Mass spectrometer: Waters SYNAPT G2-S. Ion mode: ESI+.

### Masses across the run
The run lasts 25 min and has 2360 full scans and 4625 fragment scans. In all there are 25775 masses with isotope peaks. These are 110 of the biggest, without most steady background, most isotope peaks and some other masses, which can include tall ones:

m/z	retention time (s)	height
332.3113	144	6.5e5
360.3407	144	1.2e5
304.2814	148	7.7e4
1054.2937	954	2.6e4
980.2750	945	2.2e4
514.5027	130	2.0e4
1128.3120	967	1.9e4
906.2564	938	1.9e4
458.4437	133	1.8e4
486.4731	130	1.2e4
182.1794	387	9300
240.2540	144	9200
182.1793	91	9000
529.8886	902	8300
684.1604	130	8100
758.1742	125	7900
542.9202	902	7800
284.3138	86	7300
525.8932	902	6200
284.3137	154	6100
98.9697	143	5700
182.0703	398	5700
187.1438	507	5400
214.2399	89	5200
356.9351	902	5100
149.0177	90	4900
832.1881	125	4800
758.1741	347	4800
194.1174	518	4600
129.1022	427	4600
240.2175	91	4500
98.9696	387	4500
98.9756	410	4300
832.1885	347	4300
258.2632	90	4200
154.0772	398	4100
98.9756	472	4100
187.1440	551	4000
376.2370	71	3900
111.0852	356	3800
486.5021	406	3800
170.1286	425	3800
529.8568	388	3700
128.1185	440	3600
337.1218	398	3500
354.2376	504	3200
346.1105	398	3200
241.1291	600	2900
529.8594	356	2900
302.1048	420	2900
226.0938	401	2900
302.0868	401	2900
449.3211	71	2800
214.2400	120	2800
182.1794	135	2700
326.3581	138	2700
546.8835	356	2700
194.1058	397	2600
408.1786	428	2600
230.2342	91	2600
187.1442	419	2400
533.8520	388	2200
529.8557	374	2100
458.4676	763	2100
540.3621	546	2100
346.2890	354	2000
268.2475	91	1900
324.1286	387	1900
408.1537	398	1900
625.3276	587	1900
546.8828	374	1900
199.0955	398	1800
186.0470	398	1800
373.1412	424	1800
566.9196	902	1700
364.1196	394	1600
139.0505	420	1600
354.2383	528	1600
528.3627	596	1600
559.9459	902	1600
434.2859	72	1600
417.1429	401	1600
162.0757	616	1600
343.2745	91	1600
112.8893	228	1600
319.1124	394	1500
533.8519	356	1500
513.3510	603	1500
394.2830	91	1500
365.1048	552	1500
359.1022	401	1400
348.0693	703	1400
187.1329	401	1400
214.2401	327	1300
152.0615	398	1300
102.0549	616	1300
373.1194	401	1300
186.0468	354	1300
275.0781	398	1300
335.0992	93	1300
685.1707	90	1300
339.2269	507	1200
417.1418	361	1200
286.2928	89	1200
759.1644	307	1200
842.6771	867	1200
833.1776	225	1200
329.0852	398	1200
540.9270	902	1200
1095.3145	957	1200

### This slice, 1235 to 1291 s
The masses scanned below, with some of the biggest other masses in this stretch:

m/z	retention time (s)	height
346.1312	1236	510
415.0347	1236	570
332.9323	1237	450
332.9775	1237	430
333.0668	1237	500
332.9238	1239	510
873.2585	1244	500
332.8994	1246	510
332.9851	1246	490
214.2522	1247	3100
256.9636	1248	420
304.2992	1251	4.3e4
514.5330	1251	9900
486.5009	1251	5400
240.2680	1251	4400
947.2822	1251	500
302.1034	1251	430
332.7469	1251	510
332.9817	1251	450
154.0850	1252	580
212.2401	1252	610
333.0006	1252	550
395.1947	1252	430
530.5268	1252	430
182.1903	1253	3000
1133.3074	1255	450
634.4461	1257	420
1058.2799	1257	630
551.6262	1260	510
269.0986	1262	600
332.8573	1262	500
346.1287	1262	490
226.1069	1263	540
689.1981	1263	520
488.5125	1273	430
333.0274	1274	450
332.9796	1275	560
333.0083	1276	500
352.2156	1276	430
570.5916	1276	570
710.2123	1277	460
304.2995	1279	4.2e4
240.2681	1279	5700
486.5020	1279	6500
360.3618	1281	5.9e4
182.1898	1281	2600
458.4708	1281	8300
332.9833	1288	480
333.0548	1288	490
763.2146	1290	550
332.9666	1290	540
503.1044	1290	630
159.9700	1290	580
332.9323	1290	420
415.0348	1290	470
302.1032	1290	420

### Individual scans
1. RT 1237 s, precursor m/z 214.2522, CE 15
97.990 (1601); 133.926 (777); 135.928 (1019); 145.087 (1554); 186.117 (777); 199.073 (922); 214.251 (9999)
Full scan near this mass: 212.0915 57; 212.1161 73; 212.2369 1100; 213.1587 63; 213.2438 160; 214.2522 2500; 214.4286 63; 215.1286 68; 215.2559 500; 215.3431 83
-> Best ion formula, uncertain: C14H32N+.

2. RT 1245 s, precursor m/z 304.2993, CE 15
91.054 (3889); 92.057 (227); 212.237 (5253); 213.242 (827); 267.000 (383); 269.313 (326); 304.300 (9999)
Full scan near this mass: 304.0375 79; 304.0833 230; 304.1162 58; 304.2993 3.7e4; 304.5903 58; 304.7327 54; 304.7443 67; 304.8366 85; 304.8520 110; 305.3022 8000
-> Likely Benzododecinium, CCCCCCCCCCCC[N+](C)(C)Cc1ccccc1 or a close isomer (C21H38N, [M]+). This scan alone may not settle the call.
Annotated peaks: 91.054 = C7H7+; 212.237 = C14H30N+ (C7H8 lost); 304.300 = precursor

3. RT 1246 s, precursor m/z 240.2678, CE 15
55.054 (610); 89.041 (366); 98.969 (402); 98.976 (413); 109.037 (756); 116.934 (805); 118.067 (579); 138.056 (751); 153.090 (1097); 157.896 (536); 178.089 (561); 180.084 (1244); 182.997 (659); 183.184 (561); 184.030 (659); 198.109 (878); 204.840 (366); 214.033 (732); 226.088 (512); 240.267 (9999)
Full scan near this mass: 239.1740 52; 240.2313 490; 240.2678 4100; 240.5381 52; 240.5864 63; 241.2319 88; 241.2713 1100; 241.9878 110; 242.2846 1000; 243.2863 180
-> Best ion formula, uncertain: C16H34N+. May be an in-source fragment.

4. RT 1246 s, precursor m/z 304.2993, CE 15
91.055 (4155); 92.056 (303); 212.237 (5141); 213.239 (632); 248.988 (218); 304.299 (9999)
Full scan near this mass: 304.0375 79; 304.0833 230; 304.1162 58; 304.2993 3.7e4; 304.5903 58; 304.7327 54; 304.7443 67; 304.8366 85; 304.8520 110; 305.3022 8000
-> Likely Benzododecinium, CCCCCCCCCCCC[N+](C)(C)Cc1ccccc1 or a close isomer (C21H38N, [M]+). Class: Benzene and substituted derivatives. This scan alone may not settle the call.
Annotated peaks: 91.055 = C7H7+; 212.237 = C14H30N+ (C7H8 lost); 304.299 = precursor

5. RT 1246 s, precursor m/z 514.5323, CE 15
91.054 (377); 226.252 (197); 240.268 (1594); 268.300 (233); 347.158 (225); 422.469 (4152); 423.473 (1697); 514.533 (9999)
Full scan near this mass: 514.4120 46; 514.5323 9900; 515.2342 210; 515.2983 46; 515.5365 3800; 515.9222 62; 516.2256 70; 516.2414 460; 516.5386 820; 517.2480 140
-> [M]+ of C36H68N; a weak lead is benzyl-methyl-di(tetradecyl)azanium, CCCCCCCCCCCCCC[N+](C)(CCCCCCCCCCCCCC)Cc1ccccc1 or something close to it.
Structure candidates for C36H68N [M]+, most likely first: benzyl-methyl-di(tetradecyl)azanium, CCCCCCCCCCCCCC[N+](C)(CCCCCCCCCCCCCC)Cc1ccccc1: 37%; CCCCCCCCCCCCCCC[N+](C)(CCCCCCCCCCCCC)Cc1ccccc1 (in silico): 5%; none of these: 58%
Annotated peaks: 91.054 = C7H7+; 226.252 = C15H32N+; 240.268 = C16H34N+; 268.300 = C18H38N+; 422.469 = C29H60N+ (C7H8 lost); 514.533 = precursor

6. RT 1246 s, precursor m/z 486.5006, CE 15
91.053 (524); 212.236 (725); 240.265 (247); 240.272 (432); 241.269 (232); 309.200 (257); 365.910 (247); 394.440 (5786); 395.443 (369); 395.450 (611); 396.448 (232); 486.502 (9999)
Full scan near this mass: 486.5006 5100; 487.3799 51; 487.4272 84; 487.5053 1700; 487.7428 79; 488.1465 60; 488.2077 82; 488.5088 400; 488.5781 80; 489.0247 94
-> Likely formula C34H64N ([M]+, ion C34H64N+).
Structure candidates for C34H64N [M]+, most likely first: benzyl-dimethyl-pentacosylazanium, CCCCCCCCCCCCCCCCCCCCCCCCC[N+](C)(C)Cc1ccccc1: 14%; benzyl-methyl-di(tridecyl)azanium, CCCCCCCCCCCCC[N+](C)(CCCCCCCCCCCCC)Cc1ccccc1: 10%; benzyl-tri(nonyl)azanium, CCCCCCCCC[N+](CCCCCCCCC)(CCCCCCCCC)Cc1ccccc1: 6%; benzyl-diethyl-tricosylazanium, CCCCCCCCCCCCCCCCCCCCCCC[N+](CC)(CC)Cc1ccccc1: 4%; none of these: 66%
Annotated peaks: 91.053 = C7H7+; 212.236 = C14H30N+; 394.440 = C27H56N+ (C7H8 lost); 486.502 = precursor

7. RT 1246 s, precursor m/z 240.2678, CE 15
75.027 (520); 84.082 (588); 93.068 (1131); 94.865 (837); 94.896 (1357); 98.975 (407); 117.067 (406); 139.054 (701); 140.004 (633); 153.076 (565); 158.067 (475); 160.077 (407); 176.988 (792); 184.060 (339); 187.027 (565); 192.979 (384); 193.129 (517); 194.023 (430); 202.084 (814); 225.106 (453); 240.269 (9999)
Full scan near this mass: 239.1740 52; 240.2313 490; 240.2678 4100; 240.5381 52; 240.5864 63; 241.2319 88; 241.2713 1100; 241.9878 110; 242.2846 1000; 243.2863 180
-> Best ion formula, uncertain: C16H34N+. May be an in-source fragment.

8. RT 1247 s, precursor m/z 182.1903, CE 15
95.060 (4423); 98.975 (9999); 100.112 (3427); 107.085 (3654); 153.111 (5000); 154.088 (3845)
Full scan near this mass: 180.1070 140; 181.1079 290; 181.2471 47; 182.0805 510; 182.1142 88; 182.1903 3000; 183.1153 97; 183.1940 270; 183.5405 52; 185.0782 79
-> Best ion formula, uncertain: C12H24N+. Some main peaks are unassigned, so the spectrum may be mixed.

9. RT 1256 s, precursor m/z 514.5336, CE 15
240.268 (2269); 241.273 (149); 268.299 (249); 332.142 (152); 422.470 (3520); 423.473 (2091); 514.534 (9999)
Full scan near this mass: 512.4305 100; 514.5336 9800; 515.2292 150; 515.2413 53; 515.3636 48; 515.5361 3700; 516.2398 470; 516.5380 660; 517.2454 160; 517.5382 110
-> [M]+ of C36H68N; a weak lead is benzyl-methyl-di(tetradecyl)azanium, CCCCCCCCCCCCCC[N+](C)(CCCCCCCCCCCCCC)Cc1ccccc1 or something close to it. Class: Benzene and substituted derivatives.
Structure candidates for C36H68N [M]+, most likely first: benzyl-methyl-di(tetradecyl)azanium, CCCCCCCCCCCCCC[N+](C)(CCCCCCCCCCCCCC)Cc1ccccc1: 37%; CCCCCCCCCCCCCCC[N+](C)(CCCCCCCCCCCCC)Cc1ccccc1 (in silico): 5%; none of these: 58%
Annotated peaks: 240.268 = C16H34N+; 268.299 = C18H38N+; 422.470 = C29H60N+ (C7H8 lost); 514.534 = precursor

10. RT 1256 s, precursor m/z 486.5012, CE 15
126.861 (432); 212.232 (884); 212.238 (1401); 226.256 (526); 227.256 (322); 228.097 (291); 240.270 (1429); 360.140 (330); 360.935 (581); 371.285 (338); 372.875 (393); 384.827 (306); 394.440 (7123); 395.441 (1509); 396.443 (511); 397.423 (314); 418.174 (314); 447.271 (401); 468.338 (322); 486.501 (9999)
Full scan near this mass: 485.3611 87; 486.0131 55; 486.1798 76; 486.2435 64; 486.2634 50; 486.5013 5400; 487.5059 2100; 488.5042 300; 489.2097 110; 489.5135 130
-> Likely formula C34H64N ([M]+, ion C34H64N+). This scan alone may not settle the call.
Structure candidates for C34H64N [M]+, most likely first: benzyl-methyl-di(tridecyl)azanium, CCCCCCCCCCCCC[N+](C)(CCCCCCCCCCCCC)Cc1ccccc1: 16%; CCCCCCCCCCCCCC[N+](C)(CCCCCCCCCCCC)Cc1ccccc1 (in silico): 12%; none of these: 72%
Annotated peaks: 212.238 = C14H30N+; 240.270 = C16H34N+; 394.440 = C27H56N+ (C7H8 lost); 486.501 = precursor

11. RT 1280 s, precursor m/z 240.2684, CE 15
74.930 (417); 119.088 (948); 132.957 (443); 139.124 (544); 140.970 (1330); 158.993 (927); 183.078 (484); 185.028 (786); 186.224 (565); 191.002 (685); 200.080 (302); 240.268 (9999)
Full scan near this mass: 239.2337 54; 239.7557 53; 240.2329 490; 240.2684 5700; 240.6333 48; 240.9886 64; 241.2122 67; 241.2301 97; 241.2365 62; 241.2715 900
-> Best ion formula, uncertain: C16H34N+. May be an in-source fragment.

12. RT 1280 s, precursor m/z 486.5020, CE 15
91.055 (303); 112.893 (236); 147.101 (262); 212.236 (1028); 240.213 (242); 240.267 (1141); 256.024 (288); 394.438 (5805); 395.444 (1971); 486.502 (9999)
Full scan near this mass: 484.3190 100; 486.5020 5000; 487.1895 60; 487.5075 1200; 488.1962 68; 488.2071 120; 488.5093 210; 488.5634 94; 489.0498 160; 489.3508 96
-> Likely formula C34H64N ([M]+, ion C34H64N+).
Structure candidates for C34H64N [M]+, most likely first: benzyl-methyl-di(tridecyl)azanium, CCCCCCCCCCCCC[N+](C)(CCCCCCCCCCCCC)Cc1ccccc1: 20%; CCCCCCCCCCCCCC[N+](C)(CCCCCCCCCCCC)Cc1ccccc1 (in silico): 15%; none of these: 65%
Annotated peaks: 91.055 = C7H7+; 212.236 = C14H30N+; 240.267 = C16H34N+; 394.438 = C27H56N+ (C7H8 lost); 486.502 = precursor

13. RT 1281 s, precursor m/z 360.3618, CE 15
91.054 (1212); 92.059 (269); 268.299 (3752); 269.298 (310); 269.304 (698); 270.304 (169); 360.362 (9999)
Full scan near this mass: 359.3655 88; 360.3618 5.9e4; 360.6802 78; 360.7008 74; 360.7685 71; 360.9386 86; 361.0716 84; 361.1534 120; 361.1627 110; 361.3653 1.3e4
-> Likely Cetalkonium, CCCCCCCCCCCCCCCC[N+](C)(C)Cc1ccccc1 or a close isomer (C25H46N, [M]+).
Annotated peaks: 91.054 = C7H7+; 268.299 = C18H38N+ (C7H8 lost); 360.362 = precursor

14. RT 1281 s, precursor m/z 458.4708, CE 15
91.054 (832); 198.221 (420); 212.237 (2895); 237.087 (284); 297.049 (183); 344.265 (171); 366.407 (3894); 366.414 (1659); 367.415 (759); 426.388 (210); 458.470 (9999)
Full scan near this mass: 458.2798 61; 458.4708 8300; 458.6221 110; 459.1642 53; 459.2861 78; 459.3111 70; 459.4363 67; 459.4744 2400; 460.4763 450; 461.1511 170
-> Best ion formula, uncertain: C32H60N+. This scan alone may not settle the call.
Structure candidates for C32H60N [M]+, most likely first: benzyl-didodecyl-methylazanium, CCCCCCCCCCCC[N+](C)(CCCCCCCCCCCC)Cc1ccccc1: 28%; benzyl-dimethyl-tricosylazanium, CCCCCCCCCCCCCCCCCCCCCCC[N+](C)(C)Cc1ccccc1: 15%; benzyl-propyl-di(undecyl)azanium, CCCCCCCCCCC[N+](CCC)(CCCCCCCCCCC)Cc1ccccc1: 3%; none of these: 54%
Annotated peaks: 91.054 = C7H7+; 198.221 = C13H28N+; 212.237 = C14H30N+; 366.407 = C25H52N+ (C7H8 lost); 458.470 = precursor

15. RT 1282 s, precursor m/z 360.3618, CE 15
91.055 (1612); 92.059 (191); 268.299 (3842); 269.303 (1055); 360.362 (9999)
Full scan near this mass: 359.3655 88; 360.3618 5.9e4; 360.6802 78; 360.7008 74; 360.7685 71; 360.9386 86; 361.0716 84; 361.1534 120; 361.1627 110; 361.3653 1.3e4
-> Likely Cetalkonium, CCCCCCCCCCCCCCCC[N+](C)(C)Cc1ccccc1 or a close isomer (C25H46N, [M]+).
Annotated peaks: 91.055 = C7H7+; 268.299 = C18H38N+ (C7H8 lost); 360.362 = precursor

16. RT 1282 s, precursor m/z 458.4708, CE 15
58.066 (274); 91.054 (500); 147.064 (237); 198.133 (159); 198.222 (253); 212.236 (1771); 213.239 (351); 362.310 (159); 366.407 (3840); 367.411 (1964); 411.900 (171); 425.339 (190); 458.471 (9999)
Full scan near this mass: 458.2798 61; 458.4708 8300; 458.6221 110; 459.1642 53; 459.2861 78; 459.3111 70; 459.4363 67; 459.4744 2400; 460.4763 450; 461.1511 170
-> Best ion formula, uncertain: C32H60N+. This scan alone may not settle the call.
Structure candidates for C32H60N [M]+, most likely first: benzyl-didodecyl-methylazanium, CCCCCCCCCCCC[N+](C)(CCCCCCCCCCCC)Cc1ccccc1: 28%; benzyl-dimethyl-tricosylazanium, CCCCCCCCCCCCCCCCCCCCCCC[N+](C)(C)Cc1ccccc1: 15%; benzyl-propyl-di(undecyl)azanium, CCCCCCCCCCC[N+](CCC)(CCCCCCCCCCC)Cc1ccccc1: 3%; none of these: 54%
Annotated peaks: 58.066 = C3H8N+; 91.054 = C7H7+; 198.222 = C13H28N+; 212.236 = C14H30N+; 366.407 = C25H52N+ (C7H8 lost); 458.471 = precursor

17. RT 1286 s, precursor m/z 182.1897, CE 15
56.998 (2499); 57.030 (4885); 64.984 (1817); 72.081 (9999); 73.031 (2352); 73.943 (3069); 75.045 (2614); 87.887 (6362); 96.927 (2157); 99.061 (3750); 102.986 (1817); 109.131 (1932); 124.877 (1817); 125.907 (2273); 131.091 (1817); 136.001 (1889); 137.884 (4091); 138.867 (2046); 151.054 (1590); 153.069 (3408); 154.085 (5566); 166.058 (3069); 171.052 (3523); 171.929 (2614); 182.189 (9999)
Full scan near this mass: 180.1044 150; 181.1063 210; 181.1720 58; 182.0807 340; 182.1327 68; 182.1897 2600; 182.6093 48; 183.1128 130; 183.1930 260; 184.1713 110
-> Best ion formula, uncertain: C12H24N+. Some main peaks are unassigned, so the spectrum may be mixed.

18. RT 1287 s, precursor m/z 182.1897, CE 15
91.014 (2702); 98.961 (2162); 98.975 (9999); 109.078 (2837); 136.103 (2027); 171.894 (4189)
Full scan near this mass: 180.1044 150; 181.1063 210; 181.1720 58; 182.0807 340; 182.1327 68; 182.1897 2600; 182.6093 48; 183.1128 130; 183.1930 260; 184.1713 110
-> Best ion formula, uncertain: C12H24N+. Some main peaks are unassigned, so the spectrum may be mixed.

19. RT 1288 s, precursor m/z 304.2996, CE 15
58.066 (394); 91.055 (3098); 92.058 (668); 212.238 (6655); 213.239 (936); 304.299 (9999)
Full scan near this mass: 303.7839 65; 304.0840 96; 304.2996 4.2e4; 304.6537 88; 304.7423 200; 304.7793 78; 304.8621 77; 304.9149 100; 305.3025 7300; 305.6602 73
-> Likely Benzododecinium, CCCCCCCCCCCC[N+](C)(C)Cc1ccccc1 or a close isomer (C21H38N, [M]+). This scan alone may not settle the call.
Annotated peaks: 58.066 = C3H8N+; 91.055 = C7H7+; 212.238 = C14H30N+ (C7H8 lost); 304.299 = precursor

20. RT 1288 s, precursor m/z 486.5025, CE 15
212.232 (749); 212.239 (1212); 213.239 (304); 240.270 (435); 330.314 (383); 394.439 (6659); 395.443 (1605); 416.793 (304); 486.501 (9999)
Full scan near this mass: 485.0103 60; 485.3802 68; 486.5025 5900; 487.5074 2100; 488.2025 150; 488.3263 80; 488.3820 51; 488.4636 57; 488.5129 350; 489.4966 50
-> Best ion formula, uncertain: C34H64N+.
Annotated peaks: 240.270 = C16H34N+; 330.314 = C23H40N+ (C11H24 lost); 394.439 = C27H56N+ (C7H8 lost); 486.501 = precursor

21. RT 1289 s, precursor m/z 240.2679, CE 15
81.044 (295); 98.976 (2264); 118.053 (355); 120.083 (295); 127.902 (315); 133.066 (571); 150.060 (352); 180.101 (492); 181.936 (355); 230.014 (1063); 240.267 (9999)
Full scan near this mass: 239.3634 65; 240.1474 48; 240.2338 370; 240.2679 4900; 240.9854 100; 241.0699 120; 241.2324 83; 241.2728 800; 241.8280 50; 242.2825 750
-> The ion is C16H34N+. May be an in-source fragment.

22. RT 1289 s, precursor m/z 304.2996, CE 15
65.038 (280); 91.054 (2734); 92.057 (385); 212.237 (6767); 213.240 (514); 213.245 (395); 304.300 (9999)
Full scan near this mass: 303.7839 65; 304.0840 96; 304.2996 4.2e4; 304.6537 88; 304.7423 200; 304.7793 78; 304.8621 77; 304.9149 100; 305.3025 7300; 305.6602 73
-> [M]+ of C21H38N; a weak lead is Benzododecinium, CCCCCCCCCCCC[N+](C)(C)Cc1ccccc1 or something close to it. Class: Benzene and substituted derivatives.
Annotated peaks: 65.038 = C5H5+; 91.054 = C7H7+; 212.237 = C14H30N+ (C7H8 lost); 304.300 = precursor

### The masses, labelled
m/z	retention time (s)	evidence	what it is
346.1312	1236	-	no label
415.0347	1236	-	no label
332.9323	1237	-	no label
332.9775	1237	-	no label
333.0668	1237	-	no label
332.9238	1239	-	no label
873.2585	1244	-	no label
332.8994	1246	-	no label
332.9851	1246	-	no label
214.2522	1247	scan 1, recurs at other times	tentatively C14H32N+ (perhaps background, or a peak's tail)
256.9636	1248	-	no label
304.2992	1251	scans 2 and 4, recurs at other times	likely Benzododecinium or an isomer, C21H38N [M]+, usually a lab contaminant (perhaps background, or a peak's tail)
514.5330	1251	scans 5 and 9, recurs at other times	tentatively benzyl-methyl-di(tetradecyl)azanium or an isomer, C36H68N [M]+, usually a lab contaminant (perhaps background, or a peak's tail)
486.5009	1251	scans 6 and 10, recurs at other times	probably C34H64N [M]+ (perhaps background, or a peak's tail)
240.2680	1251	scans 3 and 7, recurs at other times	tentatively C16H34N+ (perhaps background, or a peak's tail)
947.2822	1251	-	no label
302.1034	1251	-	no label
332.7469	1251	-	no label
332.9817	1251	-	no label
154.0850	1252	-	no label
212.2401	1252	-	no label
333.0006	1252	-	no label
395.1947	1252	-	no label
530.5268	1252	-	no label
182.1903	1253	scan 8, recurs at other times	tentatively C12H24N+ (the spectrum may be mixed) (perhaps background, or a peak's tail)
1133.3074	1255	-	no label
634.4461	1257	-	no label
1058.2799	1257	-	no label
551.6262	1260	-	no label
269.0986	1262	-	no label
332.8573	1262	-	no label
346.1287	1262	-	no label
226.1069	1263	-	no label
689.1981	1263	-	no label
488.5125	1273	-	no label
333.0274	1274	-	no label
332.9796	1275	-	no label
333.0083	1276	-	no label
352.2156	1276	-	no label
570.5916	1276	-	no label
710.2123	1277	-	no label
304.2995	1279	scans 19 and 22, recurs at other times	likely Benzododecinium or an isomer, C21H38N [M]+, usually a lab contaminant (perhaps background, or a peak's tail)
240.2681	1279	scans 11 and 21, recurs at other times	tentatively C16H34N+ (perhaps background, or a peak's tail)
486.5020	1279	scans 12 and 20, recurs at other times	probably C34H64N [M]+ (perhaps background, or a peak's tail)
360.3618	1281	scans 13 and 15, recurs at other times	likely Cetalkonium or an isomer, C25H46N [M]+, usually a lab contaminant (perhaps background, or a peak's tail)
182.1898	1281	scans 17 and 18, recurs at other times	tentatively C12H24N+ (the spectrum may be mixed) (perhaps background, or a peak's tail)
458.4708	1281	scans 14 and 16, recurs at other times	tentatively C32H60N+ (perhaps background, or a peak's tail)
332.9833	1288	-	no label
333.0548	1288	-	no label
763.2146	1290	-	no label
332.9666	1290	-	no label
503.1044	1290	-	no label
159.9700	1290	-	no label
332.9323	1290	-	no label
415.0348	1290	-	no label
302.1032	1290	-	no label